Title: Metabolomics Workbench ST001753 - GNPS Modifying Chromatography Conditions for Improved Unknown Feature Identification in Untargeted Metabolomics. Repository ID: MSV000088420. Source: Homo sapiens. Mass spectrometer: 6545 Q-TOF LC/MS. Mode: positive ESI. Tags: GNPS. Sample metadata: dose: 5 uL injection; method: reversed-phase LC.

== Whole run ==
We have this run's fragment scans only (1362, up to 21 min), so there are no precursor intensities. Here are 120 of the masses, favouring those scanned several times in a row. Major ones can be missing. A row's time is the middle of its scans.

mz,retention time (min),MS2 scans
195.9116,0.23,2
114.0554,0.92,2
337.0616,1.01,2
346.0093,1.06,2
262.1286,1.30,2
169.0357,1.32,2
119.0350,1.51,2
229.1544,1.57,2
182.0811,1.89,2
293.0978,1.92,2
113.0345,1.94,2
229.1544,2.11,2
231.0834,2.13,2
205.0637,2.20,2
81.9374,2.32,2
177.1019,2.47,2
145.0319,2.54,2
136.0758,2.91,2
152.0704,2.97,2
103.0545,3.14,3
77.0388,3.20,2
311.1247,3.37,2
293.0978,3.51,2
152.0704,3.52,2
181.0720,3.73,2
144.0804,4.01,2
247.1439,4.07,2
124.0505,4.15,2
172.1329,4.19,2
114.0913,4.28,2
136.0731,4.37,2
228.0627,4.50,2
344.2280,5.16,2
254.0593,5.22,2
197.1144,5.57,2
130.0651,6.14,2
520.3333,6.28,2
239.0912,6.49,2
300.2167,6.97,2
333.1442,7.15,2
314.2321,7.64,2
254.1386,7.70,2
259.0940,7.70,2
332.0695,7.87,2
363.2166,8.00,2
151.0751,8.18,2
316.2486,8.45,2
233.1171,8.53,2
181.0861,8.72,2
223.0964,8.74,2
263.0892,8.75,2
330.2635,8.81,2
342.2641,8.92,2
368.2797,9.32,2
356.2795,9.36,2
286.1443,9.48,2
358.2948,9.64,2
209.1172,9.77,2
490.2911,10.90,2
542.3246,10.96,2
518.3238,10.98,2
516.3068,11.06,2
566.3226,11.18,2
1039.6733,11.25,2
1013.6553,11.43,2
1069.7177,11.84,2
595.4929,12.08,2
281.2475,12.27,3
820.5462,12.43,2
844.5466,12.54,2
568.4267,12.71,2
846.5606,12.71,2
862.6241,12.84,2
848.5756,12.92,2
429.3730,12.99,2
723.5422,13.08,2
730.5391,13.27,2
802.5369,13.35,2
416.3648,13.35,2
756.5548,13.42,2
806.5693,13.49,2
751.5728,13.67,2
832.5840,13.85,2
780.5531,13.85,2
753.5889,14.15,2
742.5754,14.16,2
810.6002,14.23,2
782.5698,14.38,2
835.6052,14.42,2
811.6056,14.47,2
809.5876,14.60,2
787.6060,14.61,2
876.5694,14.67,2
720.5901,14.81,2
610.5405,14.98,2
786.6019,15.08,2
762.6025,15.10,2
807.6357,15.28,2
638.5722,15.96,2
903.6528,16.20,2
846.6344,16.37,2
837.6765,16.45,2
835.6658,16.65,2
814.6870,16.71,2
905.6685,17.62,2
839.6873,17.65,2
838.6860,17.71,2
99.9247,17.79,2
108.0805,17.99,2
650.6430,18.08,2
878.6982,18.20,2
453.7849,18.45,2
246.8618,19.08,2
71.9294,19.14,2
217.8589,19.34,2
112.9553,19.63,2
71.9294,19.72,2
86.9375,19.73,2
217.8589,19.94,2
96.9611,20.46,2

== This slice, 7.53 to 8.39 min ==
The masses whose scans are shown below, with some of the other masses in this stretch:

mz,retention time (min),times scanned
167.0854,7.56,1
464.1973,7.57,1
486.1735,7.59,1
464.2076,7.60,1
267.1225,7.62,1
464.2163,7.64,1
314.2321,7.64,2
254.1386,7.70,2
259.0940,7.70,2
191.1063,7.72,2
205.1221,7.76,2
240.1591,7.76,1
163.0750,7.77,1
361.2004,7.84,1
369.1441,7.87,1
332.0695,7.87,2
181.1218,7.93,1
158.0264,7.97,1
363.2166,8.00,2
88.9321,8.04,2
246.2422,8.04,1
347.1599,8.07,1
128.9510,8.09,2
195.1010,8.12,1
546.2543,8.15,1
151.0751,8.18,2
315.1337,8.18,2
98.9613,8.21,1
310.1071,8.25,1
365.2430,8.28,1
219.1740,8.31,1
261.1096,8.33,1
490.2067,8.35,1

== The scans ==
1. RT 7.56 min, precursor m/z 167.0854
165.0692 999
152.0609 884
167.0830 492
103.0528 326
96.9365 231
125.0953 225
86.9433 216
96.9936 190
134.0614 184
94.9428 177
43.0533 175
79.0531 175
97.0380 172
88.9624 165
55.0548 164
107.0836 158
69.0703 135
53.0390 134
Ion formula probably C13H11+.

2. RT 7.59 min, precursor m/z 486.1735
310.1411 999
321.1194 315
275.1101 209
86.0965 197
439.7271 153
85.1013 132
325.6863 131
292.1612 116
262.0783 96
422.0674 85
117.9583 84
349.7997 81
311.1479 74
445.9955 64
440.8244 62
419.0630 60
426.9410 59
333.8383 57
Tentative formulas, best first: C23H29NNaO9+ 0.12. Losses from the precursor: C6H8O6 to 310.1411. Small ions: 86.0965 C5H12N+, 85.1013 C6H13+.

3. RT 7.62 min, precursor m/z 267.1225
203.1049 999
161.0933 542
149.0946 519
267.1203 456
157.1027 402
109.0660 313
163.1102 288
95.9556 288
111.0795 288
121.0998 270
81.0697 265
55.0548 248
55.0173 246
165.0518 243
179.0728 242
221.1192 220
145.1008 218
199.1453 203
Ion formula probably C14H19O5+.

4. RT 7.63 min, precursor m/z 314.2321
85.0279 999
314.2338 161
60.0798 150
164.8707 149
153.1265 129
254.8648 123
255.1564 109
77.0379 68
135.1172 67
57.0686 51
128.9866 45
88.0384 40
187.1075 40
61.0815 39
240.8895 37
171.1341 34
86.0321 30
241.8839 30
The ion is C17H32NO4+. This scan alone may not settle the call. Estimated probability 0.96.
Peak assignments:
- m/z 60.0798 C3H10N+
- m/z 77.0379 C6H5+
- m/z 85.0279 C4H5O2+
- m/z 135.1172 C10H15+ loss of C7H17NO4
- m/z 153.1265 C10H17O+ loss of C7H15NO3
- m/z 314.2338 C17H32NO4+ precursor

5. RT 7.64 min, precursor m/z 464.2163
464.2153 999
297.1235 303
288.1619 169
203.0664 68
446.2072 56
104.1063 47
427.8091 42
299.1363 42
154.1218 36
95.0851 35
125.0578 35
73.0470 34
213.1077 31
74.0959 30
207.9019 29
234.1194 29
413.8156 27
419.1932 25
Small ions: 104.1063 C5H14NO+, 95.0851 C7H11+, 74.0959 C4H12N+.

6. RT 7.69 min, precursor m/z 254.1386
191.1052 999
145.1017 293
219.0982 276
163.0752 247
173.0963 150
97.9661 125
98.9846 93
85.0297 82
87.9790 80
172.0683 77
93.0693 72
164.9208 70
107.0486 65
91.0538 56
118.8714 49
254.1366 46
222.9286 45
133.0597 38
Ion formula probably C13H20NO4+. This scan alone may not settle the call.

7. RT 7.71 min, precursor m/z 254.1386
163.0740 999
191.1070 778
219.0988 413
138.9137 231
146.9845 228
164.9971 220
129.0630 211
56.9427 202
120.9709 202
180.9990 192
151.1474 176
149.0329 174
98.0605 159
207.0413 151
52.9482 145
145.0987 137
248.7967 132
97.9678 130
Ion formula probably C13H20NO4+.

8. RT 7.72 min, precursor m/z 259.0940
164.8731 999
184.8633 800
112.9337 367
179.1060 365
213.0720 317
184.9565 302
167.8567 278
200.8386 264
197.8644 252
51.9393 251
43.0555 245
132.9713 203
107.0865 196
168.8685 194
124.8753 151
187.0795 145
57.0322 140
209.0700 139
Ion formula probably C13H16NaO4+. Another ion of the same compound would help confirm this. Much of the strong signal is not assigned to this ion.

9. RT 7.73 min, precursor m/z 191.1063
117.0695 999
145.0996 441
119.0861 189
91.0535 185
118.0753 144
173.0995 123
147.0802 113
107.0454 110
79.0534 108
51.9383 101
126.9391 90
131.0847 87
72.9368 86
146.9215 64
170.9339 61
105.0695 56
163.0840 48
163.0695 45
The ion is C12H15O2+. This scan alone may not settle the call. Estimated probability 0.98.
Peak assignments:
- m/z 79.0534 C6H7+ loss of C6H8O2
- m/z 91.0535 C7H7+ loss of C5H8O2
- m/z 105.0695 C8H9+ loss of C4H6O2
- m/z 117.0695 C9H9+ loss of C3H6O2
- m/z 119.0861 C9H11+ loss of C3H4O2
- m/z 131.0847 C10H11+ loss of C2H4O2
- m/z 147.0802 C10H11O+ loss of C2H4O

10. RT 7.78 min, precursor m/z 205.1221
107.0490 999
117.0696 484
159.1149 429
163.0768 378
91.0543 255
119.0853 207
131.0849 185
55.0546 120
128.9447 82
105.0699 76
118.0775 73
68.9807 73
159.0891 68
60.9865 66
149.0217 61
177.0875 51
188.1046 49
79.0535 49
2-Hydroxyibuprofen, CC(C(=O)O)c1ccc(CC(C)(C)O)cc1; C13H18O3, [M+H-H2O]+. No standard was run. Estimated probability 0.91. Likely class: Phenylpropanoic acids.
Chance of each structure for C13H18O3 [M+H-H2O]+:
- 0.91 2-Hydroxyibuprofen, CC(C(=O)O)c1ccc(CC(C)(C)O)cc1
- 0.09 other
Peak assignments:
- m/z 55.0546 C4H7+ loss of C9H10O2
- m/z 79.0535 C6H7+ loss of C7H10O2
- m/z 91.0543 C7H7+ benzyl/tropylium
- m/z 105.0699 C8H9+ loss of C5H8O2
- m/z 107.0490 C7H7O+ loss of C6H10O
- m/z 117.0696 C9H9+ loss of C4H8O2
- m/z 119.0853 C9H11+ loss of C4H6O2
- m/z 131.0849 C10H11+ loss of C3H6O2

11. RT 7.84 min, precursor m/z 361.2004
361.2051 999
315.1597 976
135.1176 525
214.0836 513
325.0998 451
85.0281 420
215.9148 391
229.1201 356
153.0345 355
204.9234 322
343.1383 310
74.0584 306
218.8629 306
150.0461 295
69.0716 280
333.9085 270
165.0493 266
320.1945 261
Small ions: 85.0281 C4H5O2+.

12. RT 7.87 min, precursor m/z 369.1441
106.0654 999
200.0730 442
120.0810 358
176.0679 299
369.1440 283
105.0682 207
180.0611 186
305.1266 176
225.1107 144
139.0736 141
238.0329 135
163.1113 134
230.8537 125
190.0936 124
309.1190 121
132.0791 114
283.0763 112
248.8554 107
Ion C20H21N2O5+, likely [M+H]+ of C20H20N2O5; structure open. Estimated probability 0.77.
Chance of each structure for C20H20N2O5 [M+H]+:
- 0.34 COC(=O)CCc1ccc(NC2CC(=O)N(c3ccc(O)cc3)C2=O)cc1
- 0.05 O=C(O)C(Cc1ccccc1)NC(=O)N1Cc2ccccc2CC1C(=O)O
- 0.04 CC(=O)Nc1ccc(CC(=O)OCC(=O)c2ccc(NC(C)=O)cc2)cc1
- 0.57 other
Peak assignments:
- m/z 106.0654 C7H8N+
- m/z 120.0810 C8H10N+
- m/z 163.1113 C11H15O+
- m/z 225.1107 C12H17O4+ loss of C8H4N2O
- m/z 305.1266 C19H17N2O2+ loss of CH2O2 + H2O
- m/z 369.1440 C20H21N2O5+ precursor

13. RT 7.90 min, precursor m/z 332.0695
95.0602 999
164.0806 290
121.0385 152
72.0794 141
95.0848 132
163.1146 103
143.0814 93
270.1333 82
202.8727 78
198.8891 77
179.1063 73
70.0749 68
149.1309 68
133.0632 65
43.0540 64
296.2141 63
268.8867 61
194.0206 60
Tentatively Piroxicam, CN1C(C(=O)Nc2ccccn2)=C(O)c2ccccc2S1(=O)=O (C15H13N3O4S, [M+H]+). Estimated probability 0.58. Likely class: Benzothiazines.
Chance of each structure for C15H13N3O4S [M+H]+:
- 0.69 Piroxicam, CN1C(C(=O)Nc2ccccn2)=C(O)c2ccccc2S1(=O)=O
- 0.31 other
Peak assignments:
- m/z 43.0540 C3H7+
- m/z 95.0602 C5H7N2+
- m/z 121.0385 C6H5N2O+
- m/z 164.0806 C8H10N3O+ loss of C7H4O3S

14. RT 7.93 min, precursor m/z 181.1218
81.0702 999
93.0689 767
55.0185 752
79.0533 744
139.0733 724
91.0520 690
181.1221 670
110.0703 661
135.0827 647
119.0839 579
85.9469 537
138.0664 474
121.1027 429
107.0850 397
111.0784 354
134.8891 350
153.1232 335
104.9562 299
The ion is C11H17O2+. Much of the strong signal is not assigned to this ion.

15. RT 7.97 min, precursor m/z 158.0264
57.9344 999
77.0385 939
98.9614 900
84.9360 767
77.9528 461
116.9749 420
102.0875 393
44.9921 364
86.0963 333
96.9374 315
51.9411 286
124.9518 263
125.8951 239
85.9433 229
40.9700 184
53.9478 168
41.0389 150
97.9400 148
Likely inorganic or metal-containing ion. Estimated probability 0.65.

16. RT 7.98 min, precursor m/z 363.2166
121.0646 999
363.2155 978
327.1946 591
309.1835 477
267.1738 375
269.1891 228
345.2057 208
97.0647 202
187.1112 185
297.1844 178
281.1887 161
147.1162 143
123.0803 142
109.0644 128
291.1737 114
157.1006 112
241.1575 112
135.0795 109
Neutral formula C21H30O5 ([M+H]+); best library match Hydrocortisone, SMILES CC12CCC(=O)C=C1CCC1C2C(O)CC2(C)C1CCC2(O)C(=O)CO.
Peak assignments:
- m/z 97.0647 C6H9O+
- m/z 109.0644 C7H9O+
- m/z 121.0646 C8H9O+
- m/z 123.0803 C8H11O+
- m/z 135.0795 C9H11O+
- m/z 147.1162 C11H15+
- m/z 157.1006 C12H13+
- m/z 187.1112 C13H15O+ loss of C8H16O4
- m/z 241.1575 C17H21O+ loss of C4H10O4
- m/z 267.1738 C19H23O+
- m/z 269.1891 C19H25O+ loss of C2H6O4
- m/z 281.1887 C20H25O+
- m/z 291.1737 C21H23O+
- m/z 297.1844 C20H25O2+
- m/z 309.1835 C21H25O2+ loss of 3 H2O
- m/z 327.1946 C21H27O3+ loss of 2 H2O
- m/z 345.2057 C21H29O4+ loss of H2O
- m/z 363.2155 C21H31O5+ precursor

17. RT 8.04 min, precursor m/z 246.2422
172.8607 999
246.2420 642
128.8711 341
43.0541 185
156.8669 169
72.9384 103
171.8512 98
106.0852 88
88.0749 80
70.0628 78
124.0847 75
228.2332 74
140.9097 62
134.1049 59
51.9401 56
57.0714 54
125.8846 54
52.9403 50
Ion formula probably C14H32NO2+. Much of the strong signal is not assigned to this ion.

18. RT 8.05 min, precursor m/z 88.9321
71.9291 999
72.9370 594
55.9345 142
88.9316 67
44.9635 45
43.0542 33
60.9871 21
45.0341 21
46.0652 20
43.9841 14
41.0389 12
Likely inorganic or metal-containing ion. Estimated probability 0.80.

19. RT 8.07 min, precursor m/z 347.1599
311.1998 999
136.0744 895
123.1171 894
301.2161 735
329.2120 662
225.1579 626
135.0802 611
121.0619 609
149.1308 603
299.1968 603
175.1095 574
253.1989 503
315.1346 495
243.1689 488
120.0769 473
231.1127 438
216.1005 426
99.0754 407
Small ions: 135.0802 C9H11O+, 123.1171 C9H15+.

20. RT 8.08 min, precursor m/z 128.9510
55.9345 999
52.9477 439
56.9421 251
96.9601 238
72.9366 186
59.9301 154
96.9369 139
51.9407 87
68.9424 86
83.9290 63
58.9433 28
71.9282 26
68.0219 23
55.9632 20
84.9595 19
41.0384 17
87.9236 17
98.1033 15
Likely inorganic or metal-containing ion. Estimated probability 0.80.

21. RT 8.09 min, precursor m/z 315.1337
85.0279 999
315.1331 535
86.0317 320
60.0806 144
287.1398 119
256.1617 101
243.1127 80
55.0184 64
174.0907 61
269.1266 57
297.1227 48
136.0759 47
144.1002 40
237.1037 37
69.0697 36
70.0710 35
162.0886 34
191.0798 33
The ion is C17H19N2O4+. Estimated probability 0.96.
Peak assignments:
- m/z 55.0184 C3H3O+
- m/z 60.0806 C3H10N+
- m/z 85.0279 C4H5O2+
- m/z 136.0759 C8H10NO+ loss of C9H9NO3
- m/z 174.0907 C11H12NO+ loss of C6H7NO3
- m/z 243.1127 C14H15N2O2+ loss of C3H4O2
- m/z 287.1398 C16H19N2O3+ loss of CO
- m/z 297.1227 C17H17N2O3+ loss of H2O
- m/z 315.1331 C17H19N2O4+ precursor

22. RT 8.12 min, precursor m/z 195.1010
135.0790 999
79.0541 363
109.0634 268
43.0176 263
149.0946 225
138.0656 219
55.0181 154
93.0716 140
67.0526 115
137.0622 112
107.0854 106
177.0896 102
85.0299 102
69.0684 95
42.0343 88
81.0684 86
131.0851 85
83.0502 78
Ion formula probably C11H15O3+. The call may need more than this one scan.

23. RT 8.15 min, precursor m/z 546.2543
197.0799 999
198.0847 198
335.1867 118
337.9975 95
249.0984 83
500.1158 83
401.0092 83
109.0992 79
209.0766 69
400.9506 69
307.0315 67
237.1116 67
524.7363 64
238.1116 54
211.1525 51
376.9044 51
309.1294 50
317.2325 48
Ion formula probably C25H40NO12+. Estimated probability 0.54.
Peak assignments:
- m/z 197.0799 C10H13O4+
- m/z 237.1116 C13H17O4+
- m/z 317.2325 C17H33O5+
- m/z 335.1867 C22H25NO2+•

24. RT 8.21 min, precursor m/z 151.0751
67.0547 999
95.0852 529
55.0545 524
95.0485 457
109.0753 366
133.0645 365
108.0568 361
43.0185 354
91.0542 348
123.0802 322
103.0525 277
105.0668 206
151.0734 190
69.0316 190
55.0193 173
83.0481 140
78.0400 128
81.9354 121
The ion is C9H11O2+. Estimated probability 1.00.
Chance of each structure for C9H10O2 [M+H]+:
- 0.09 CC1=CC(=O)C(C)=C(C)C1=O
- 0.03 CC=Cc1ccc(C)c(=O)o1 (in silico)
- 0.88 other
Peak assignments:
- m/z 43.0185 C2H3O+ loss of C7H8O
- m/z 55.0545 C4H7+ loss of C5H4O2
- m/z 67.0547 C5H7+ loss of C4H4O2
- m/z 83.0481 C5H7O+ loss of C4H4O
- m/z 91.0542 C7H7+ loss of C2H4O2
- m/z 95.0485 C6H7O+ loss of C3H4O
- m/z 95.0852 C7H11+ loss of C2O2
- m/z 108.0568 C7H8O+•
- m/z 123.0802 C8H11O+ loss of CO
- m/z 133.0645 C9H9O+ loss of H2O
- m/z 151.0734 C9H11O2+ precursor

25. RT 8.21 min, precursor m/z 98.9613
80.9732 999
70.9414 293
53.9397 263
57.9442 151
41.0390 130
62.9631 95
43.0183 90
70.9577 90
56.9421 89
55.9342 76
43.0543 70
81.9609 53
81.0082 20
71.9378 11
Likely inorganic or metal-containing ion. Estimated probability 0.80.

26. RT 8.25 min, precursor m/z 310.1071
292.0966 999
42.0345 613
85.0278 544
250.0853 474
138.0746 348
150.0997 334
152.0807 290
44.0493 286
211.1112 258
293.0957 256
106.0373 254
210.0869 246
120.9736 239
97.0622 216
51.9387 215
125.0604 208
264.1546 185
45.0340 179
Ion formula probably C18H16NO4+. Estimated probability 0.85.
Chance of each structure for C18H15NO4 [M+H]+:
- 0.10 O=C(O)CCc1nc(-c2ccc(O)cc2)c(-c2ccccc2)o1
- 0.90 other
Peak assignments:
- m/z 42.0345 C2H4N+
- m/z 44.0493 C2H6N+
- m/z 45.0340 C2H5O+
- m/z 85.0278 C4H5O2+
- m/z 125.0604 C7H9O2+ loss of C11H7NO2
- m/z 211.1112 C15H15O+ loss of C3HNO3
- m/z 250.0853 C16H12NO2+ loss of C2H4O2
- m/z 292.0966 C18H14NO3+ loss of H2O

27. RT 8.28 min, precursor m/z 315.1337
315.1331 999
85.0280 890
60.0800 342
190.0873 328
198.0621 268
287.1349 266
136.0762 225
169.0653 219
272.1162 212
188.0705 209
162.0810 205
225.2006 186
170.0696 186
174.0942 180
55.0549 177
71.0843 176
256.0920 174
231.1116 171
Ion formula probably C17H19N2O4+.

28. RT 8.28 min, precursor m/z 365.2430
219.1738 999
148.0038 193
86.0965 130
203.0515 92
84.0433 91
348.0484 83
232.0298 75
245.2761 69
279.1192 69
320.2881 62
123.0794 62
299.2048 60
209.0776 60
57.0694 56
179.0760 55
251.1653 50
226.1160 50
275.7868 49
Ion C20H33N2O4+, likely [M+H]+ of C20H32N2O4; structure open. Estimated probability 0.75.
Peak assignments:
- m/z 57.0694 C4H9+
- m/z 84.0433 C4H6NO+
- m/z 86.0965 C5H12N+
- m/z 123.0794 C8H11O+
- m/z 219.1738 C15H23O+ loss of C5H10N2O3

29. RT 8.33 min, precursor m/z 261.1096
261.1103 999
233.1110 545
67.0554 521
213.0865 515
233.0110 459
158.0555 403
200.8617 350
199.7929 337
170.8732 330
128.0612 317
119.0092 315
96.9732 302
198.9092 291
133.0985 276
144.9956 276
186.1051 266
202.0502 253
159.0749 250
Unassigned.

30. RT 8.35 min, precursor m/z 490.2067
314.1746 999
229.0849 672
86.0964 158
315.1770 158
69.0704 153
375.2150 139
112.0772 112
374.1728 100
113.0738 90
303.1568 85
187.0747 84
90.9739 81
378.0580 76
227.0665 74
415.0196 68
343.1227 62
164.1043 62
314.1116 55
Losses from the precursor: C6H8O6 to 314.1746. Small ions: 86.0964 C5H12N+, 69.0704 C5H9+.

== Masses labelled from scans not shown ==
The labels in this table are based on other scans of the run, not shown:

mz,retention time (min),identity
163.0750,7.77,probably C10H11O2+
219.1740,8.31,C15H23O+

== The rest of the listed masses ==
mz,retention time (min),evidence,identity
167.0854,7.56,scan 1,tentatively C13H11+
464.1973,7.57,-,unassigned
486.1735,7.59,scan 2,unassigned
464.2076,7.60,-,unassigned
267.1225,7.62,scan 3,tentatively C14H19O5+
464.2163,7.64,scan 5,unassigned
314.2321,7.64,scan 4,probably C17H32NO4+
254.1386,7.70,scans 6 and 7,tentatively C13H20NO4+
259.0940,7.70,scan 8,tentatively C13H16NaO4+ (the spectrum may be mixed)
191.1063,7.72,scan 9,probably C12H15O2+
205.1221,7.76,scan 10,"2-Hydroxyibuprofen, C13H18O3 [M+H-H2O]+"
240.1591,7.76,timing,probably [M+NH4]+ of the molecule that gives 205.1221 (2-Hydroxyibuprofen)
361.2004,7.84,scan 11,unassigned
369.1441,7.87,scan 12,probably C20H20N2O5 [M+H]+
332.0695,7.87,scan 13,"tentatively Piroxicam, C15H13N3O4S [M+H]+"
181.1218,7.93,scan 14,probably C11H17O2+ (the spectrum may be mixed)
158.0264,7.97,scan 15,probably an inorganic or metal-containing ion
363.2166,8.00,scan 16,"putatively Hydrocortisone, C21H30O5 [M+H]+"
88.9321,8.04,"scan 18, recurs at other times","probably an inorganic or metal-containing ion (perhaps background, or a peak's tail)"
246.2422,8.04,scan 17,tentatively C14H32NO2+ (the spectrum may be mixed)
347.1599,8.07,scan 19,unassigned
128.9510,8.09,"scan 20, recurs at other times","probably an inorganic or metal-containing ion (perhaps background, or a peak's tail)"
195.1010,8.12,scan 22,tentatively C11H15O3+
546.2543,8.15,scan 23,tentatively C25H40NO12+
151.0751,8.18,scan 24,C9H11O2+
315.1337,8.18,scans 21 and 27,C17H19N2O4+
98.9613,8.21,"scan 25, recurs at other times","probably an inorganic or metal-containing ion (perhaps background, or a peak's tail)"
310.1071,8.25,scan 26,tentatively C18H16NO4+
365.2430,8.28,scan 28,probably C20H32N2O4 [M+H]+
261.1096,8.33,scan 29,unassigned
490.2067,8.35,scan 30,unassigned

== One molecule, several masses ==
- At 7.76 min, 2 masses probably come from one molecule, 2-Hydroxyibuprofen (C13H18O3): 205.1221 [M+H-H2O]+ and 240.1591 [M+NH4]+.